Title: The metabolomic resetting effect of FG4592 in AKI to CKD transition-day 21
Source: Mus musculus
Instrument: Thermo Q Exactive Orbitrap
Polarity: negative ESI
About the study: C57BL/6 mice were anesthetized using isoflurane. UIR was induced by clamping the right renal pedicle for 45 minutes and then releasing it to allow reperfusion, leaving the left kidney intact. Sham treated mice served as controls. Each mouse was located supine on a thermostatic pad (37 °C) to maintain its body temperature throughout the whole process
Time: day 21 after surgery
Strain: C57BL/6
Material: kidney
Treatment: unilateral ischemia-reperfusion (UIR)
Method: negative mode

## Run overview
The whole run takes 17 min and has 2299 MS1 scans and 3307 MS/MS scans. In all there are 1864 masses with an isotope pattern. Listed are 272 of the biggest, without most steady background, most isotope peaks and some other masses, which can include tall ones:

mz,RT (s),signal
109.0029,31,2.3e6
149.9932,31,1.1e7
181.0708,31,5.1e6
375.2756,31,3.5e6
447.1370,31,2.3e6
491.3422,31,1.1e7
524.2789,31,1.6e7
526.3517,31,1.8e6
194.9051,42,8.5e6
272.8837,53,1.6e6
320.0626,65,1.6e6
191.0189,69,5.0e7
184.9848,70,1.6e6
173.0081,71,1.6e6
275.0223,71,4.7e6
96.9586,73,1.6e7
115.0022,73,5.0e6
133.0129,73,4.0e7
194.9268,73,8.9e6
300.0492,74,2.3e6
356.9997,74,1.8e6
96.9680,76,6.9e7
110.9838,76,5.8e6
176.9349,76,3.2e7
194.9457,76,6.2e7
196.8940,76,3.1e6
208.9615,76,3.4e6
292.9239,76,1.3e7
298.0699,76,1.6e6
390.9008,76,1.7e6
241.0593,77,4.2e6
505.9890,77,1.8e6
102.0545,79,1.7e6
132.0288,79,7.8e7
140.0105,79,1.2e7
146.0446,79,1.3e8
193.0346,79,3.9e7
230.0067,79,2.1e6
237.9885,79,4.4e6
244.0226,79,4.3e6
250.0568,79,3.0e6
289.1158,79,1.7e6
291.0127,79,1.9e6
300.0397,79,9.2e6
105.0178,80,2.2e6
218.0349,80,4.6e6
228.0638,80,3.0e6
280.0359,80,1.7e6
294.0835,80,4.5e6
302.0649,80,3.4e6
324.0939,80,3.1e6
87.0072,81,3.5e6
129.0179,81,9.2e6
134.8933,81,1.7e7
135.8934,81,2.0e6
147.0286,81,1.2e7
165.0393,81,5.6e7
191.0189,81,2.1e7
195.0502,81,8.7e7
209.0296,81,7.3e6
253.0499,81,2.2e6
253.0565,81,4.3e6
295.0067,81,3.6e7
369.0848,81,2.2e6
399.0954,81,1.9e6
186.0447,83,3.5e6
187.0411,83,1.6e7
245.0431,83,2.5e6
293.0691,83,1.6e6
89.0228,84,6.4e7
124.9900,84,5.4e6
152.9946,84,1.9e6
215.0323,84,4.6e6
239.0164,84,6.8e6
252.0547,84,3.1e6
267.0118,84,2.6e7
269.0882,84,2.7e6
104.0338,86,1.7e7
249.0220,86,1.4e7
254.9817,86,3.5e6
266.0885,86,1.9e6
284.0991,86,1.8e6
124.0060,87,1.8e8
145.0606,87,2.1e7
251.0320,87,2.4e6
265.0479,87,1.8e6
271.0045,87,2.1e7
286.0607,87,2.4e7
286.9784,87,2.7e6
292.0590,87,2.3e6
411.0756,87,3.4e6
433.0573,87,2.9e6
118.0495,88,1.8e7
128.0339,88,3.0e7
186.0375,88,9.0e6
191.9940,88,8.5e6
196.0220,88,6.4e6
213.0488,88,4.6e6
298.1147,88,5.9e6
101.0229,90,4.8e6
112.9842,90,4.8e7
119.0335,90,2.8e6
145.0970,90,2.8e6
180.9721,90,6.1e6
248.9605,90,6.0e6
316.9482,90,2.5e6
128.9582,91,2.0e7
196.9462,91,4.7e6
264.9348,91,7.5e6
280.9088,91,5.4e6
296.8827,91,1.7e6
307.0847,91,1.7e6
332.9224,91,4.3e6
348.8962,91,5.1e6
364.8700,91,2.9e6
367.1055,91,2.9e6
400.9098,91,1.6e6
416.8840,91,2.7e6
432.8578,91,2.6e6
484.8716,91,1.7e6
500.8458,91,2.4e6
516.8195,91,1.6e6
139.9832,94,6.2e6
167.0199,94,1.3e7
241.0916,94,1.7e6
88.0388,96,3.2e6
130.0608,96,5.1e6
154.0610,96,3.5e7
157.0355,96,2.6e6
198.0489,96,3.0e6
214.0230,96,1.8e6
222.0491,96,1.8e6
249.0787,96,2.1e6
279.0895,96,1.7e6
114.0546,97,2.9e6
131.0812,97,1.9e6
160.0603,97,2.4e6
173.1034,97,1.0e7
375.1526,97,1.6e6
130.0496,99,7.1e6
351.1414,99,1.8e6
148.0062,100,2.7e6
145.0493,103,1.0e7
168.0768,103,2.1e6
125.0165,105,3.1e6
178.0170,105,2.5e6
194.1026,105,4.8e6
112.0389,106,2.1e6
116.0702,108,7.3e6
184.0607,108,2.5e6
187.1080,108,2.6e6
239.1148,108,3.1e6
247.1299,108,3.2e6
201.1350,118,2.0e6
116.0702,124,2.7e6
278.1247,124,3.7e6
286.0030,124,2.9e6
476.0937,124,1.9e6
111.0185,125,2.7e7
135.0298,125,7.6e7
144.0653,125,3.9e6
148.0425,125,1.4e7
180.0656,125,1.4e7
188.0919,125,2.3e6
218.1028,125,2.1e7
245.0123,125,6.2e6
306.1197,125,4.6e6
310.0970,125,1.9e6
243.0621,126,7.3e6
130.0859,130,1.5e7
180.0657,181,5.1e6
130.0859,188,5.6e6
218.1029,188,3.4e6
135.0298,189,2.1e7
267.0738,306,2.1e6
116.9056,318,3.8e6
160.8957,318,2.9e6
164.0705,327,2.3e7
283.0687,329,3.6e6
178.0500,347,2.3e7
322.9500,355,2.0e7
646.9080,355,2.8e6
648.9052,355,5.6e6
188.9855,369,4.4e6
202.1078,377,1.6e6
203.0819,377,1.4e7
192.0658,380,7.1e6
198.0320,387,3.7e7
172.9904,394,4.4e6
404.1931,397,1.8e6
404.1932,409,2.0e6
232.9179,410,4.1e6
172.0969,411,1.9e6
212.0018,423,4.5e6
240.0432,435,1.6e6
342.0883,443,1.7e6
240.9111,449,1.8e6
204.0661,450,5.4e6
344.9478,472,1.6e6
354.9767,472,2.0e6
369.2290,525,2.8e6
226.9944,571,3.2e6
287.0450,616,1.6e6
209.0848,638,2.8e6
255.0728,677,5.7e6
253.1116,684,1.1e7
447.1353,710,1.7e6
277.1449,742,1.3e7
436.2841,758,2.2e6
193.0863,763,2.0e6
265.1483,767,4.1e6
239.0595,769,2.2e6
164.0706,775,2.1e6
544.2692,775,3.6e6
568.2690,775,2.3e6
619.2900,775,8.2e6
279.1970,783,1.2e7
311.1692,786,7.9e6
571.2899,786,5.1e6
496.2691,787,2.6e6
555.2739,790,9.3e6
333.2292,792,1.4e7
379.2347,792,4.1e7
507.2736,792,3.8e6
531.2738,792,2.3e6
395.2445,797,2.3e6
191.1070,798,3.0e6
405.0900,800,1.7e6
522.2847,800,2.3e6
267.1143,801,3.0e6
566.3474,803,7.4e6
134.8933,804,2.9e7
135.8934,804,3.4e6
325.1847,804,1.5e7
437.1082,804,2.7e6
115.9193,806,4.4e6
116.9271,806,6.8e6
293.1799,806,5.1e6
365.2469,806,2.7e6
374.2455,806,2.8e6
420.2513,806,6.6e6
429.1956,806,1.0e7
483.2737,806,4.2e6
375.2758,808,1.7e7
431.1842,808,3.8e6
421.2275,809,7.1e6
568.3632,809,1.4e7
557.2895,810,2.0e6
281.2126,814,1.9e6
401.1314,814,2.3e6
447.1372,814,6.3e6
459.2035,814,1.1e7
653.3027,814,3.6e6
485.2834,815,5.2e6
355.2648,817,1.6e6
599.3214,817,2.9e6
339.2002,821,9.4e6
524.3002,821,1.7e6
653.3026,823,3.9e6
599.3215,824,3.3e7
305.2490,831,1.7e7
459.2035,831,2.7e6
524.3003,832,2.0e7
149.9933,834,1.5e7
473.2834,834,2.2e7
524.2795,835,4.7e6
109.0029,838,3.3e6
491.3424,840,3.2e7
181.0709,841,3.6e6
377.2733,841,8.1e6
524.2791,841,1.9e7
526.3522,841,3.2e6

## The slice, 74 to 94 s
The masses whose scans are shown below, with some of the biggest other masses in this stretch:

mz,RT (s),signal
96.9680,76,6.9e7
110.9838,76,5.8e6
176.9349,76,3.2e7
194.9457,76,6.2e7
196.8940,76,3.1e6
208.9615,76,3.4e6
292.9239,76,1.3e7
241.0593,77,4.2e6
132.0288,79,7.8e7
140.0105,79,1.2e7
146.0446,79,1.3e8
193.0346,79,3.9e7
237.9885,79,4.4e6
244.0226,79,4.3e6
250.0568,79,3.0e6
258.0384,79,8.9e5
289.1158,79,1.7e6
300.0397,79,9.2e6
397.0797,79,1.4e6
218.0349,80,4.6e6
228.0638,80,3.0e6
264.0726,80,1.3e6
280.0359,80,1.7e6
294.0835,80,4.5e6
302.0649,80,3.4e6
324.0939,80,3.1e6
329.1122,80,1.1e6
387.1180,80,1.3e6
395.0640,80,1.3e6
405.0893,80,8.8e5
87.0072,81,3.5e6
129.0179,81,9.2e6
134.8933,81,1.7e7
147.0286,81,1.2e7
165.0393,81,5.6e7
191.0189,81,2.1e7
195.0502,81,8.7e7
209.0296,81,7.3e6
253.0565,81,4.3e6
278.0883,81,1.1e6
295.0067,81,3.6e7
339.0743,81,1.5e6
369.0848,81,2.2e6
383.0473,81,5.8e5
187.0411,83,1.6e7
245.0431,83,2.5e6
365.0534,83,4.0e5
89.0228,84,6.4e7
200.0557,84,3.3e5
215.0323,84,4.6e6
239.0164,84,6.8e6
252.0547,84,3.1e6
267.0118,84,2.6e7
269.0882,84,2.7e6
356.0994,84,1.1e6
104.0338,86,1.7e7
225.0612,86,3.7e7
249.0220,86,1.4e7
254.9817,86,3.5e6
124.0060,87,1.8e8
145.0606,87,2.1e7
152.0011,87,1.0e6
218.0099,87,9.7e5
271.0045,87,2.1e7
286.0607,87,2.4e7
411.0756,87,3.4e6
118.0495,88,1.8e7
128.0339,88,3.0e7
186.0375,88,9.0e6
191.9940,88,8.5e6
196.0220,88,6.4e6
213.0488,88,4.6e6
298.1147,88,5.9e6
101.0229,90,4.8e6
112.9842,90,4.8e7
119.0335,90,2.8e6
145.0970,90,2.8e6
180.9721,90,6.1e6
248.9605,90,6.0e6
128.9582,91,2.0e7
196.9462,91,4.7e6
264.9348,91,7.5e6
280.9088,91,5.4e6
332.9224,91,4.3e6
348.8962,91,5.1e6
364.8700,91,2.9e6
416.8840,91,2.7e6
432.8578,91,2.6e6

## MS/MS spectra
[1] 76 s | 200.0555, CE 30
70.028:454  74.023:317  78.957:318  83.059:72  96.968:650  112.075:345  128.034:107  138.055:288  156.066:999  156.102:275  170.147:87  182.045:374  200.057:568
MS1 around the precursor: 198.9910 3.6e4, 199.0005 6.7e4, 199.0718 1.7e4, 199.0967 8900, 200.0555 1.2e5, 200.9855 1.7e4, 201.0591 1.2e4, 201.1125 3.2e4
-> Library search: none. No confident formula. Neutral losses: CO2 to 156.066. Fragments with one fitting formula: 128.034 C5H6NO3-, 74.023 C2H4NO2-, 70.028 C3H4NO-. Often a marker: 74.023 (glycinate); isomers are possible.

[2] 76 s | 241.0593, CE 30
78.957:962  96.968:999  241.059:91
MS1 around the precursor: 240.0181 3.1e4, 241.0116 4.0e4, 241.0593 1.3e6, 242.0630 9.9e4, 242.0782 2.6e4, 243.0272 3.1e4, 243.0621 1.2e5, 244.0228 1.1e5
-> C6H14N2O6P-; most likely C6H15N2O6P as [M-H]-. No structure assigned. Confidence 0.96.
Annotated peaks:
  78.957 = O3P-
  96.968 = H2O4P-
  241.059 = C6H14N2O6P- (precursor)
Chance of each structure for C6H15N2O6P [M-H]-:
  NCCCNC(COP(=O)(O)O)C(=O)O (in silico): 0.06
  5-phosphonooxy-lysine, NCC(CCC(N)C(=O)O)OP(=O)(O)O: 0.05
  none of these: 0.89

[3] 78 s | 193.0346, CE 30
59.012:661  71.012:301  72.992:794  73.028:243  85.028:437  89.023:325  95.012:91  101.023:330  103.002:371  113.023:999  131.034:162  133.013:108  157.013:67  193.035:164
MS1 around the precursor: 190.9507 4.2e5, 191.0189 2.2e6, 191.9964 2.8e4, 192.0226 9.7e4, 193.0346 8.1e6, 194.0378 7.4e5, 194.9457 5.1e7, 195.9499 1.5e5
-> Ion formula C6H9O7-; adduct and structure open. Confidence 1.00. Class: Organooxygen compounds.
Annotated peaks:
  59.012 = C2H3O2-
  71.012 = C3H3O2-
  72.992 = C2HO3-
  73.028 = C3H5O2-
  85.028 = C4H5O2-
  89.023 = C3H5O3-
  95.012 = C5H3O2-
  101.023 = C4H5O3- (C2H4O4 lost)
  103.002 = C3H3O4- (C3H6O3 lost)
  113.023 = C5H5O3- (CH4O4 lost)
  131.034 = C5H7O4- (CH2O3 lost)
  133.013 = C4H5O5- (C2H4O2 lost)
  157.013 = C6H5O5- (2 H2O lost)
  193.035 = C6H9O7- (precursor)

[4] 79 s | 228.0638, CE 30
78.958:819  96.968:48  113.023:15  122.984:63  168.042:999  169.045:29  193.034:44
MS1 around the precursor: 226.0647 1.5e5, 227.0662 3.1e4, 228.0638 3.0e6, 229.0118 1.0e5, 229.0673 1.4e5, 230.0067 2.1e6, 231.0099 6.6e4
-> [M+HCOO]- of C5H14NO4P, probably Phosphocholine, C[N+](C)(C)CCOP(=O)([O-])O. Confidence 0.88.
Annotated peaks:
  78.958 = O3P- metaphosphate
  96.968 = H2O4P- dihydrogen phosphate
  122.984 = C2H4O4P-
  168.042 = C4H11NO4P- from *[N+](C)(C)CCOP(=O)([O-])O
Chance of each structure:
  Phosphocholine, C[N+](C)(C)CCOP(=O)([O-])O as [M+HCOO]-: 0.88
  Demanyl phosphate, CN(C)CCOP(=O)(O)O as [M+CH3COO]-: 0.03
  none of these: 0.09

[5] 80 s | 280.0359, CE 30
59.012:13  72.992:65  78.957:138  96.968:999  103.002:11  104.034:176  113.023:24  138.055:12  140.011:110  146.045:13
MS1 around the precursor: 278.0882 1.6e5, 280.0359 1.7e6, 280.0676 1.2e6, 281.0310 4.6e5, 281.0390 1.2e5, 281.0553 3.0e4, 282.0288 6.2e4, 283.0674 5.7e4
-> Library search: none. Formula candidates: C13H11ClNO4-, score 0.14. Fragments with one fitting formula: 72.992 C2HO3-.

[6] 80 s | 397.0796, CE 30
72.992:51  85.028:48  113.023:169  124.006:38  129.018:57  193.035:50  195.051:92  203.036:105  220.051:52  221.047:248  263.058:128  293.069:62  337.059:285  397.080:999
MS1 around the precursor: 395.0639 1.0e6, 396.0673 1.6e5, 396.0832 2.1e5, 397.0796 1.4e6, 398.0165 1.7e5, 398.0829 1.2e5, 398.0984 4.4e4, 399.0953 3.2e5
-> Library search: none. Formula candidates: C15H17N4O7S-, score 0.38. Neutral losses: C2H4O2 to 337.059, C6H8O6 to 221.047. Fragments with one fitting formula: 113.023 C5H5O3-, 72.992 C2HO3-. Often a marker: 113.023 (hexuronic acid or hexose fragment); isomers are possible.

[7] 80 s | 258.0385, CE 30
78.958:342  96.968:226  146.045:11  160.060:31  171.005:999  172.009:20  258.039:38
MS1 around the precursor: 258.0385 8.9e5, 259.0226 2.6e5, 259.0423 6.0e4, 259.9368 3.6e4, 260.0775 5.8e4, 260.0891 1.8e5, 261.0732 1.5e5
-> Tentatively glycero-3-phosphoserine, NC(COP(=O)(O)OCC(O)CO)C(=O)O (C6H14NO8P, [M-H]-). Confidence 0.63. Class: Glycerophospholipids.
Annotated peaks:
  78.958 = O3P-
  96.968 = H2O4P-
  171.005 = C3H8O6P- (C3H5NO2 lost)
Chance of each structure for C6H14NO8P [M-H]-:
  glycero-3-phosphoserine, NC(COP(=O)(O)OCC(O)CO)C(=O)O: 0.63
  NC(COP(=O)(O)OC(CO)CO)C(=O)O: 0.05
  none of these: 0.32

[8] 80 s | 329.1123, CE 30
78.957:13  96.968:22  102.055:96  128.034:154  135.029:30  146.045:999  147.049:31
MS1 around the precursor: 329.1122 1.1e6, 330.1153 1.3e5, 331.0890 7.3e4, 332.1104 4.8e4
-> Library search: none. No confident formula. Fragments with one fitting formula: 128.034 C5H6NO3-, 102.055 C4H8NO2-.

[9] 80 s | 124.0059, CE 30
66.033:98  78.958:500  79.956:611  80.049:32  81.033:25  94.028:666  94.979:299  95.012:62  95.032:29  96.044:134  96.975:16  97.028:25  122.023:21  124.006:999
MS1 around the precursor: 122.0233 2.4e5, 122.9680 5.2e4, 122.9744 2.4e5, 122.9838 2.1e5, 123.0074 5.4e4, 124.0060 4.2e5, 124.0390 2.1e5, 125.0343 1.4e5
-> Ion formula C2H6NO3S-; adduct and structure open. May be an in-source fragment.

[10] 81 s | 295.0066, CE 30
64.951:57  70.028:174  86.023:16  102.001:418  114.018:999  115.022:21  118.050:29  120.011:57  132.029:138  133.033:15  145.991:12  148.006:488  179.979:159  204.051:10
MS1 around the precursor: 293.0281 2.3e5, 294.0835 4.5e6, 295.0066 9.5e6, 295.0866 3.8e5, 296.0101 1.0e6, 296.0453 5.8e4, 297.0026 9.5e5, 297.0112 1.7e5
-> C8H11N2O6S2-; most likely C8H12N2O6S2 as [M-H]-. No structure assigned. Confidence 0.97. Class: Carboxylic acids and derivatives.
Annotated peaks:
  64.951 = HS2-
  70.028 = C3H4NO-
  102.001 = C3H4NOS-
  114.018 = C4H4NO3-
  120.011 = C3H6NO2S-
  132.029 = C4H6NO4-
  148.006 = C4H6NO3S-
  179.979 = C4H6NO3S2-
Chance of each structure for C8H12N2O6S2 [M-H]-:
  O=CNC(CSSCC(NC=O)C(=O)O)C(=O)O: 0.48
  O=CNC(CSSCC(C=O)NC(=O)O)C(=O)O: 0.12
  NC(CSSCC(C(=O)O)N(C=O)C=O)C(=O)O: 0.06
  none of these: 0.34

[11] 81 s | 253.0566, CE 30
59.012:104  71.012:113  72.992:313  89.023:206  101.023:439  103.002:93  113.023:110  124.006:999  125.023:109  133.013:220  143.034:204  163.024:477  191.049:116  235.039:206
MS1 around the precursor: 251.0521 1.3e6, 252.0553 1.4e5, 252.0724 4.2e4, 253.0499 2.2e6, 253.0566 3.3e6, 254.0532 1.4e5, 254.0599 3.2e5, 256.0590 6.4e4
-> Ion formula C8H13O9-; adduct and structure open. Confidence 0.92. Class: Organooxygen compounds. Another ion of the same compound would help confirm this.
Annotated peaks:
  59.012 = C2H3O2-
  71.012 = C3H3O2-
  72.992 = C2HO3-
  89.023 = C3H5O3-
  101.023 = C4H5O3-
  103.002 = C3H3O4-
  113.023 = C5H5O3-
  125.023 = C6H5O3-
  133.013 = C4H5O5-
  143.034 = C6H7O4-
  163.024 = C5H7O6- (C3H6O3 lost)

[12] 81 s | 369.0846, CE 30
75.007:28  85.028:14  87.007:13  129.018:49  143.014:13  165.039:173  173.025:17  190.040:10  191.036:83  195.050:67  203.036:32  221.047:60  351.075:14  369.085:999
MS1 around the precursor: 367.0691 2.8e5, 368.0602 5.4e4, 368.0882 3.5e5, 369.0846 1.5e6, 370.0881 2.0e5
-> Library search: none. Formula candidates: C16H18ClN2O6-, score 0.21. Fragments with one fitting formula: 87.007 C3H3O3-, 75.007 C2H3O3-.

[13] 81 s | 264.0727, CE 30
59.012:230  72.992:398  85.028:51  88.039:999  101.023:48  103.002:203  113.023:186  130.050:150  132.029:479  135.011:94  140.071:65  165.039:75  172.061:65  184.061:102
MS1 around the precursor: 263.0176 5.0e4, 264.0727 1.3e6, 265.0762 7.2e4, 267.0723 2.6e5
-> Best ion formula, uncertain: C9H14NO8-. Another ion of the same compound would help confirm this. Confidence 0.87.
Annotated peaks:
  59.012 = C2H3O2-
  72.992 = C2HO3-
  85.028 = C4H5O2-
  88.039 = C3H6NO2-
  101.023 = C4H5O3-
  103.002 = C3H3O4-
  113.023 = C5H5O3-
  130.050 = C5H8NO3-
  132.029 = C4H6NO4-
  140.071 = C7H10NO2-
  165.039 = C5H9O6- (C4H5NO2 lost)
  172.061 = C7H10NO4- (C2H4O4 lost)
  184.061 = C8H10NO4- (CH4O4 lost)

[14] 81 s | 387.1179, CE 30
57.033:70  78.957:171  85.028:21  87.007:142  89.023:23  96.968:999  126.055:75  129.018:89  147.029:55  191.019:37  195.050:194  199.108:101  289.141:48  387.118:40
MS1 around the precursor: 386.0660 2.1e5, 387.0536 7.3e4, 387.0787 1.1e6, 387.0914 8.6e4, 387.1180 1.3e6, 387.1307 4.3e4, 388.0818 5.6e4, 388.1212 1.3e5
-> C12H24N2O10P-; most likely C12H25N2O10P as [M-H]-. No structure assigned. Confidence 0.92.
Annotated peaks:
  57.033 = C3H5O-
  78.957 = O3P-
  87.007 = C3H3O3-
  96.968 = H2O4P-
  126.055 = C6H8NO2-
  129.018 = C5H5O4-
  147.029 = C5H7O5-
  195.050 = C6H11O7-

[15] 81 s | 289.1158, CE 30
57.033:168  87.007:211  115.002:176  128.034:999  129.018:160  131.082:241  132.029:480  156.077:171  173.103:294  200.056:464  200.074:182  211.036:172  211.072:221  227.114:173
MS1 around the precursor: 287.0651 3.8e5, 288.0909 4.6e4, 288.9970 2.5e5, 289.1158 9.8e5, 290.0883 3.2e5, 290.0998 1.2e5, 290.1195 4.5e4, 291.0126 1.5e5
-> Tentatively Argininosuccinic acid, N=C(NCCCC(N)C(=O)O)NC(CC(=O)O)C(=O)O (C10H18N4O6, [M-H]-). Confidence 0.56. Class: Carboxylic acids and derivatives.
Annotated peaks:
  87.007 = C3H3O3-
  115.002 = C4H3O4-
  128.034 = C5H6NO3-
  129.018 = C5H5O4-
  131.082 = C5H11N2O2-
  132.029 = C4H6NO4-
  156.077 = C6H10N3O2-
  173.103 = C6H13N4O2-
  211.072 = C9H11N2O4- (CH6N2O2 lost)
  227.114 = C9H15N4O3- (CH2O3 lost)
Chance of each structure for C10H18N4O6 [M-H]-:
  Argininosuccinic acid, N=C(NCCCC(N)C(=O)O)NC(CC(=O)O)C(=O)O: 0.69
  NC(N)=NCCCC(NC(CC(=O)O)C(=O)O)C(=O)O: 0.09
  none of these: 0.22

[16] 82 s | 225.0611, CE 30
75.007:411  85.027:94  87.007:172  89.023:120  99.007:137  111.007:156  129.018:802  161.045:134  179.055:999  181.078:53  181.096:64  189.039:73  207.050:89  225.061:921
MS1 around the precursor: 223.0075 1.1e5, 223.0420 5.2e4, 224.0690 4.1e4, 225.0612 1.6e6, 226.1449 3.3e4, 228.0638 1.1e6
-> Ion formula C7H13O8-; adduct and structure open. Confidence 1.00. Class: Organooxygen compounds.
Annotated peaks:
  75.007 = C2H3O3-
  85.027 = C4H5O2-
  87.007 = C3H3O3-
  89.023 = C3H5O3-
  99.007 = C4H3O3-
  111.007 = C5H3O3-
  129.018 = C5H5O4-
  161.045 = C6H9O5- (CH2O2 + H2O lost)
  179.055 = C6H11O6- (CH2O2 lost)
  189.039 = C7H9O6- (2 H2O lost)
  207.050 = C7H11O7- (H2O lost)
  225.061 = C7H13O8- (precursor)

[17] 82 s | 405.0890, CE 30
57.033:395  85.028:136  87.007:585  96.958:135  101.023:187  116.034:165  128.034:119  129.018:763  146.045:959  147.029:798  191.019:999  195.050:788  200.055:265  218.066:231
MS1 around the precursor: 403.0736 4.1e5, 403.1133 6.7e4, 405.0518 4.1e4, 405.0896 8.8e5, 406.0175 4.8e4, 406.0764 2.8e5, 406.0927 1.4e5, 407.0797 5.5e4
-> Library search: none. No confident formula. Fragments with one fitting formula: 116.034 C4H6NO3-, 87.007 C3H3O3-, 57.033 C3H5O-.

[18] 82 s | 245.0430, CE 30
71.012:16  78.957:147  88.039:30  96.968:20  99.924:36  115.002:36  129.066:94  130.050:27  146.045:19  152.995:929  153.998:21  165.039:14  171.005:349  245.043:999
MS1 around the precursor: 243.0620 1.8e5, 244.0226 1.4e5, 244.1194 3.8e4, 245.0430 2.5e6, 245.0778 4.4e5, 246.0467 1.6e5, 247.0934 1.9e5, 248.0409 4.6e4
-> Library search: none. Formula candidates: C6H14O8P-, score 0.64. If right, neutral C6H15O8P, [M-H]-. Under C6H14O8P-: assigned ions: 171.005 C3H8O6P-, 152.995 C3H6O5P-, 78.957 O3P-.

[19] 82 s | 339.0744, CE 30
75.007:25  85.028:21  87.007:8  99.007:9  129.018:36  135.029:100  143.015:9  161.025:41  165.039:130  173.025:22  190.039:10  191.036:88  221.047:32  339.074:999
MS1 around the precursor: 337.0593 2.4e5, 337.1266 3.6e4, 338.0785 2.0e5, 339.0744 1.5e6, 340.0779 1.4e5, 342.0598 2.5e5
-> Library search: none. Formula candidates: C13H15N4O5S-, score 0.14. Fragments with one fitting formula: 87.007 C3H3O3-, 75.007 C2H3O3-.

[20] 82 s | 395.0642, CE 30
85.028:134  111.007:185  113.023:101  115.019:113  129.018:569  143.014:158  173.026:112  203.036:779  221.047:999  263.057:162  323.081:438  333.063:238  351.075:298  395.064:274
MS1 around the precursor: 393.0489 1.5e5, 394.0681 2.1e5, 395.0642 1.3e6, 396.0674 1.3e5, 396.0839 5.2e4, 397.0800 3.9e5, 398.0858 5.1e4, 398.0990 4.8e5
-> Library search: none. Formula candidates: C15H15N4O7S-, score 0.15. Fragments with one fitting formula: 113.023 C5H5O3-, 111.007 C5H3O3-.

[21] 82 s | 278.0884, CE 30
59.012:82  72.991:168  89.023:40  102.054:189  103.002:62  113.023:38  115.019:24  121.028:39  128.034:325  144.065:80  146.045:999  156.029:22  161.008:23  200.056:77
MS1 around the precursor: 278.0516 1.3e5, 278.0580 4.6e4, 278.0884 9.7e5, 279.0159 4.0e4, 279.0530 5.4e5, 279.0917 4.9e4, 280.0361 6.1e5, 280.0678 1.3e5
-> C10H16NO8-; most likely C10H17NO8 as [M-H]-. No structure assigned. Confidence 0.96.
Annotated peaks:
  59.012 = C2H3O2-
  72.991 = C2HO3-
  89.023 = C3H5O3-
  102.054 = C4H8NO2-
  103.002 = C3H3O4-
  128.034 = C5H6NO3-
  144.065 = C6H10NO3-
  146.045 = C5H8NO4-
  200.056 = C8H10NO5- (C2H6O3 lost)

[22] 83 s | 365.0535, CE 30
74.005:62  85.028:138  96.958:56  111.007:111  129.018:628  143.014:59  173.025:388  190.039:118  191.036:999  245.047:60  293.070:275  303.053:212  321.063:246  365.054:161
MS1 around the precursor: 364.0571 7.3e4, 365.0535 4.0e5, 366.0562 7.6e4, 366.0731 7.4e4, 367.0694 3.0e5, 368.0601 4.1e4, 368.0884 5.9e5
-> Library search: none. Formula candidates: C14H13N4O6S-, score 0.10. Neutral losses: CO2 to 321.063.

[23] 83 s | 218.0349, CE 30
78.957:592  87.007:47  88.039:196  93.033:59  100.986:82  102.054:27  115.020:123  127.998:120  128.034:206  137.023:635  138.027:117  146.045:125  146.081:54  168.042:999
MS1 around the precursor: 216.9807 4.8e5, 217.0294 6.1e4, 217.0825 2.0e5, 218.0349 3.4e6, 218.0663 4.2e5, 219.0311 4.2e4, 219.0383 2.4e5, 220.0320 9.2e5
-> Appears at about the same time as scan 4, and together they fit one molecule, C5H14NO4P, as [M+HCOO]- there and [M+Cl]- here. Without that clue: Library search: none. Formula candidates: C5H14ClNO4P-, score 0.09.

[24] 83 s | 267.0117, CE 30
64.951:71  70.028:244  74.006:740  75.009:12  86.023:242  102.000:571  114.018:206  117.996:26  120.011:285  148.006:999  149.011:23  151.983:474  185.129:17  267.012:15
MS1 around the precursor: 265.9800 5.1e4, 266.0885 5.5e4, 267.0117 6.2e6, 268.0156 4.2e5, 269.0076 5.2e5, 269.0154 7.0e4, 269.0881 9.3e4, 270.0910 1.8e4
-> Ion formula C7H11N2O5S2-; adduct and structure open. Confidence 1.00. Class: Carboxylic acids and derivatives.
Annotated peaks:
  64.951 = HS2-
  70.028 = C3H4NO-
  74.006 = C2H4NS-
  86.023 = C3H4NO2-
  102.000 = C3H4NOS-
  114.018 = C4H4NO3-
  120.011 = C3H6NO2S-
  148.006 = C4H6NO3S-
  151.983 = C3H6NO2S2-

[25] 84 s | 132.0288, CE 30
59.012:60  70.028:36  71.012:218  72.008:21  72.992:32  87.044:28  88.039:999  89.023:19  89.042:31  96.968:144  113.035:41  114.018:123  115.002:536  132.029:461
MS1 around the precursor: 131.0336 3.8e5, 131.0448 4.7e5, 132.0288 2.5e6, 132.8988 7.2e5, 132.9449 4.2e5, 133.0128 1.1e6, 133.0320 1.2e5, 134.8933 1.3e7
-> Ion formula C4H6NO4-; adduct and structure open. Confidence 1.00. Class: Carboxylic acids and derivatives.
Annotated peaks:
  59.012 = C2H3O2- (C2H3NO2 lost)
  71.012 = C3H3O2- (CH3NO2 lost)
  88.039 = C3H6NO2- (CO2 lost)
  114.018 = C4H4NO3- (H2O lost)
  115.002 = C4H3O4- (NH3 lost)
  132.029 = C4H6NO4- (precursor)

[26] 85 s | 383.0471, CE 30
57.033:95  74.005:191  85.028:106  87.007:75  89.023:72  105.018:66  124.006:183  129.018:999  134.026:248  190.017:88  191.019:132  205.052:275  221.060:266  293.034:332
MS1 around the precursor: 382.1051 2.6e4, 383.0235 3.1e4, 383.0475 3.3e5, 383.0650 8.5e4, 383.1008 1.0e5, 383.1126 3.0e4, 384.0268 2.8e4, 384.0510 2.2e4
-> Best ion formula, uncertain: C12H15O14-. Another ion of the same compound would help confirm this.

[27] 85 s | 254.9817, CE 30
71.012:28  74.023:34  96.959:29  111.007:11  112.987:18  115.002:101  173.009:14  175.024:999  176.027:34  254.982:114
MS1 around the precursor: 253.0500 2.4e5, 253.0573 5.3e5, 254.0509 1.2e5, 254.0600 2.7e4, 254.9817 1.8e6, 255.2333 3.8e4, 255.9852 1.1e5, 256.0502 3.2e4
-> C6H7O9S-; most likely C6H8O9S as [M-H]-. No structure assigned. Confidence 0.98.
Annotated peaks:
  115.002 = C4H3O4-
  175.024 = C6H7O6- (SO3 lost)
  254.982 = C6H7O9S- (precursor)
Chance of each structure for C6H8O9S [M-H]-:
  ascorbic acid 2-sulfate, O=C1OC(C(O)CO)C(O)=C1OS(=O)(=O)O: 0.26
  Ascorbic acid 3-sulfate, O=C1OC(C(O)CO)C(OS(=O)(=O)O)=C1O: 0.08
  none of these: 0.66

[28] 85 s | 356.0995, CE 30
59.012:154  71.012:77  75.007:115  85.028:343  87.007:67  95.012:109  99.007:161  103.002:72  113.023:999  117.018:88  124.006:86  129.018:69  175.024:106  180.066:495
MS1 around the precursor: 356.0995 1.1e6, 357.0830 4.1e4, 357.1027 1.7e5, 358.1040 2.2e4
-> C15H18NO9-; most likely C15H19NO9 as [M-H]-. No structure assigned. Confidence 0.97. Class: Organooxygen compounds.
Annotated peaks:
  59.012 = C2H3O2-
  71.012 = C3H3O2-
  75.007 = C2H3O3-
  85.028 = C4H5O2-
  87.007 = C3H3O3-
  95.012 = C5H3O2-
  99.007 = C4H3O3-
  103.002 = C3H3O4-
  113.023 = C5H5O3-
  117.018 = C4H5O4-
  129.018 = C5H5O4-
  175.024 = C6H7O6-
  180.066 = C9H10NO3-
Chance of each structure for C15H19NO9 [M-H]-:
  2-methoxyacetaminophen glucuronide, COc1cc(OC2OC(C(=O)O)C(O)C(O)C2O)ccc1NC(C)=O: 0.07
  COc1cc(NC(C)=O)ccc1OC1OC(C(=O)O)C(O)C(O)C1O: 0.04
  none of these: 0.89

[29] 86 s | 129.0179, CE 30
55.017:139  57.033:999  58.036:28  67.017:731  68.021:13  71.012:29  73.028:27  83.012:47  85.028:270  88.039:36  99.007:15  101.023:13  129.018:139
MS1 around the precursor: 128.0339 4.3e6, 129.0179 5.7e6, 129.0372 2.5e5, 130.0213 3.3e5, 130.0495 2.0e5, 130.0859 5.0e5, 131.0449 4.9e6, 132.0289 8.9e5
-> Ion formula C5H5O4-; adduct and structure open. Confidence 1.00.
Annotated peaks:
  55.017 = C3H3O- (C2H2O3 lost)
  57.033 = C3H5O- (C2O3 lost)
  67.017 = C4H3O- (CH2O3 lost)
  83.012 = C4H3O2- (CH2O2 lost)
  85.028 = C4H5O2- (CO2 lost)
  129.018 = C5H5O4- (precursor)

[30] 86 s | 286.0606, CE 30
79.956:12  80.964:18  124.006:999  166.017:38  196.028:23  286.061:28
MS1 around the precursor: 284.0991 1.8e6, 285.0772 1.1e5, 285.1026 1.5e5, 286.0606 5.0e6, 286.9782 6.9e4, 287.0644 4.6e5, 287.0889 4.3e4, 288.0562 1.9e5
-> C8H16NO8S-; most likely C8H17NO8S as [M-H]-. No structure assigned. Confidence 0.99.
Annotated peaks:
  124.006 = C2H6NO3S-
  286.061 = C8H16NO8S- (precursor)

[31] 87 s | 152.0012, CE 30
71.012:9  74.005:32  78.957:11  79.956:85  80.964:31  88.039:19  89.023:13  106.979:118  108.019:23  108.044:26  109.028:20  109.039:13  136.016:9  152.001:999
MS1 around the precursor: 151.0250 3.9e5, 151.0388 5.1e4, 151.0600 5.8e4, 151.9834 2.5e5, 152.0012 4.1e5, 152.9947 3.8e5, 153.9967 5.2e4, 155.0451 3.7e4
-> C3H6NO4S-; most likely C3H7NO4S as [M-H]-. No structure assigned. Confidence 0.97. Class: Organic sulfonic acids and derivatives.
Annotated peaks:
  71.012 = C3H3O2- (H3NO2S lost)
  74.005 = C2H4NS- (CH2O4 lost)
  80.964 = HO3S- (C3H5NO lost)
  88.039 = C3H6NO2- (O2S lost)
  89.023 = C3H5O3- (HNOS lost)
  106.979 = C2H3O3S- (CH3NO lost)
  152.001 = C3H6NO4S- (precursor)
Chance of each structure for C3H7NO4S [M-H]-:
  2-formamidoethanesulfonic acid, O=CNCCS(=O)(=O)O (in silico): 0.17
  none of these: 0.83

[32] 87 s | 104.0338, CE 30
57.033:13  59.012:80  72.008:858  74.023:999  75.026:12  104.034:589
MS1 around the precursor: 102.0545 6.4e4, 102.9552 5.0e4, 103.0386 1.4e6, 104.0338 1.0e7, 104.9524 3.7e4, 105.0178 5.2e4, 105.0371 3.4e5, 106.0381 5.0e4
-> C3H6NO3-; most likely C3H7NO3 as [M-H]-. No structure assigned. Confidence 0.91.
Annotated peaks:
  59.012 = C2H3O2- (CH3NO lost)
  72.008 = C2H2NO2- (CH4O lost)
  74.023 = C2H4NO2- (CH2O lost)
  104.034 = C3H6NO3- (precursor)
Chance of each structure for C3H7NO3 [M-H]-:
  SERINE, NC(CO)C(=O)O: 0.34
  2,3-dihydroxypropanamide, NC(=O)C(O)CO: 0.13
  none of these: 0.53

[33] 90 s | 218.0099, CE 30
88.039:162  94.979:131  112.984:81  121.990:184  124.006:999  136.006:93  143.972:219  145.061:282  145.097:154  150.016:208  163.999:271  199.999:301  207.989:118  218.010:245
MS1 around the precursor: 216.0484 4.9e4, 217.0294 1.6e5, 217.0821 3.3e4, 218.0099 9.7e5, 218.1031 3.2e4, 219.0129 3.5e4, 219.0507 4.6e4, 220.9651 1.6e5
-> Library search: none. No confident formula. Neutral losses: H2O to 199.999. Fragments with one fitting formula: 88.039 C3H6NO2-.

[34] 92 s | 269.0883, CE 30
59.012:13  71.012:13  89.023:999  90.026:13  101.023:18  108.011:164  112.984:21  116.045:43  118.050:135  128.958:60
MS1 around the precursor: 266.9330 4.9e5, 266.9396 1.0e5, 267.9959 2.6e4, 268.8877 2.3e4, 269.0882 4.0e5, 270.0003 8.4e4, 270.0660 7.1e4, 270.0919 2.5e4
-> Ion formula C9H17O9-; adduct and structure open. This scan alone may not settle the call. Confidence 0.97.
Annotated peaks:
  89.023 = C3H5O3-
Chance of each structure:
  [(2S,3S,4R)-2,3,4,5-tetrahydroxypentyl] 2-hydroxypropanoate, CC(O)C(=O)OCC(O)C(O)C(O)CO as [M+HCOO]-: 0.14
  CC(O)C(=O)OC(O)C(O)C(O)C(O)C(O)CO as [M-H]-: 0.08
  none of these: 0.78

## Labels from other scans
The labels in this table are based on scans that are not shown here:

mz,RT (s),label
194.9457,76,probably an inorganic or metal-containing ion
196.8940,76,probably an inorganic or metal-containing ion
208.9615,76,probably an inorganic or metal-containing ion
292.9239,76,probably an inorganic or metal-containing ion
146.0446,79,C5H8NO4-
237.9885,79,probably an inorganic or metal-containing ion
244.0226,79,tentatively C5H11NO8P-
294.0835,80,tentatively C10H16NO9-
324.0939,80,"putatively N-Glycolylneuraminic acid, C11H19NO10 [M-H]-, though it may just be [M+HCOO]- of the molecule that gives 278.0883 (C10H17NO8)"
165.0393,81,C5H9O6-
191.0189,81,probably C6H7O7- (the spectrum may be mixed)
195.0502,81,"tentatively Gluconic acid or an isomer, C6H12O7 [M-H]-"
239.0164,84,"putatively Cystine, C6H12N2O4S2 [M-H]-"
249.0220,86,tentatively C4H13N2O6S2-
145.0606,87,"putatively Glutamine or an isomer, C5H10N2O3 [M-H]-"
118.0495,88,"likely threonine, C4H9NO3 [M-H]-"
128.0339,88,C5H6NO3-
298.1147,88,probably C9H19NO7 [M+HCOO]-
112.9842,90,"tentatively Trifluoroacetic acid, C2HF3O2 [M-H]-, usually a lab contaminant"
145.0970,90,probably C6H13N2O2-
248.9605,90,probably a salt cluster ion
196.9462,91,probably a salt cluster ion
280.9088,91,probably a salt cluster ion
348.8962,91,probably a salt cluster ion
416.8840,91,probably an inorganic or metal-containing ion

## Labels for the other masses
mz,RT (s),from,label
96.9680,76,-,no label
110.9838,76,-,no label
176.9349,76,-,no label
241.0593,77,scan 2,probably C6H15N2O6P [M-H]-
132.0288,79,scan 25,C4H6NO4-
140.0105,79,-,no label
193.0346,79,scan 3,C6H9O7-
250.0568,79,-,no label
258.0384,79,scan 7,"tentatively glycero-3-phosphoserine, C6H14NO8P [M-H]-"
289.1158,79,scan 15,"tentatively Argininosuccinic acid, C10H18N4O6 [M-H]-"
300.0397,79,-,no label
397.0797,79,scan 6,no label
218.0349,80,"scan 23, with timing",probably [M+Cl]- of the molecule that gives 228.0638 (likely Phosphocholine)
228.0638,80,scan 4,"likely Phosphocholine, C5H14NO4P [M+HCOO]-"
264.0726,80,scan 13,tentatively C9H14NO8-
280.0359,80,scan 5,no label
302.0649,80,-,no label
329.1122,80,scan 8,no label
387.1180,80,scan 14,probably C12H25N2O10P [M-H]-
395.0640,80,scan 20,no label
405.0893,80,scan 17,no label
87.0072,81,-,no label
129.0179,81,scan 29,C5H5O4-
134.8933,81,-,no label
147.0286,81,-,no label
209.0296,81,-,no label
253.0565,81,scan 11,probably C8H13O9-
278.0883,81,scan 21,probably C10H17NO8 [M-H]-
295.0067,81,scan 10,probably C8H12N2O6S2 [M-H]-
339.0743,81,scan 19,no label
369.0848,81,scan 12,no label
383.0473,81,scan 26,tentatively C12H15O14-
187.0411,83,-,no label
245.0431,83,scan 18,no label
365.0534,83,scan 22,no label
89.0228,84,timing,probably an in-source fragment of the molecule that gives 225.0612 (C7H13O8-)
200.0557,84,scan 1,no label
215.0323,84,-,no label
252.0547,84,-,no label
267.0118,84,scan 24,C7H11N2O5S2-
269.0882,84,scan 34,probably C9H17O9-
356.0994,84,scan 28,probably C15H19NO9 [M-H]-
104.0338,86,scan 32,probably C3H7NO3 [M-H]-
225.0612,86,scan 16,C7H13O8-
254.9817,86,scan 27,probably C6H8O9S [M-H]-
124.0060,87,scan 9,probably C2H6NO3S-
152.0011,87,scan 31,probably C3H7NO4S [M-H]-
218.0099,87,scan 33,no label
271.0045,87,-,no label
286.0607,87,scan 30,probably C8H17NO8S [M-H]-
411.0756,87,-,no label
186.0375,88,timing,probably [M-H+HCOONa]- of the molecule that gives 118.0495 (likely threonine)
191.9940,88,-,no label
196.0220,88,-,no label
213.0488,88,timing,probably [M-H+HCOONa]- of the molecule that gives 145.0606 (putatively Glutamine or an isomer)
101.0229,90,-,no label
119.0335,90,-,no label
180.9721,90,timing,"probably [M-H+HCOONa]- of the molecule that gives 112.9842 (tentatively Trifluoroacetic acid), usually a lab contaminant"
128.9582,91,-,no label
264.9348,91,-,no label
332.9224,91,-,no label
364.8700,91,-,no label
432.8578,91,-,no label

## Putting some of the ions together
- At 80 s, 2 masses probably come from one molecule, likely Phosphocholine (C5H14NO4P): 228.0638 [M+HCOO]- and 218.0349 [M+Cl]-.
- At 87 s, 2 masses probably come from one molecule, putatively Glutamine or an isomer (C5H10N2O3): 145.0606 [M-H]- and 213.0488 [M-H+HCOONa]-.
- At 88 s, 2 masses probably come from one molecule, likely threonine (C4H9NO3): 118.0495 [M-H]- and 186.0375 [M-H+HCOONa]-.
- At 90 s, 2 masses probably come from one molecule, tentatively Trifluoroacetic acid (C2HF3O2), usually a lab contaminant: 112.9842 [M-H]- and 180.9721 [M-H+HCOONa]-.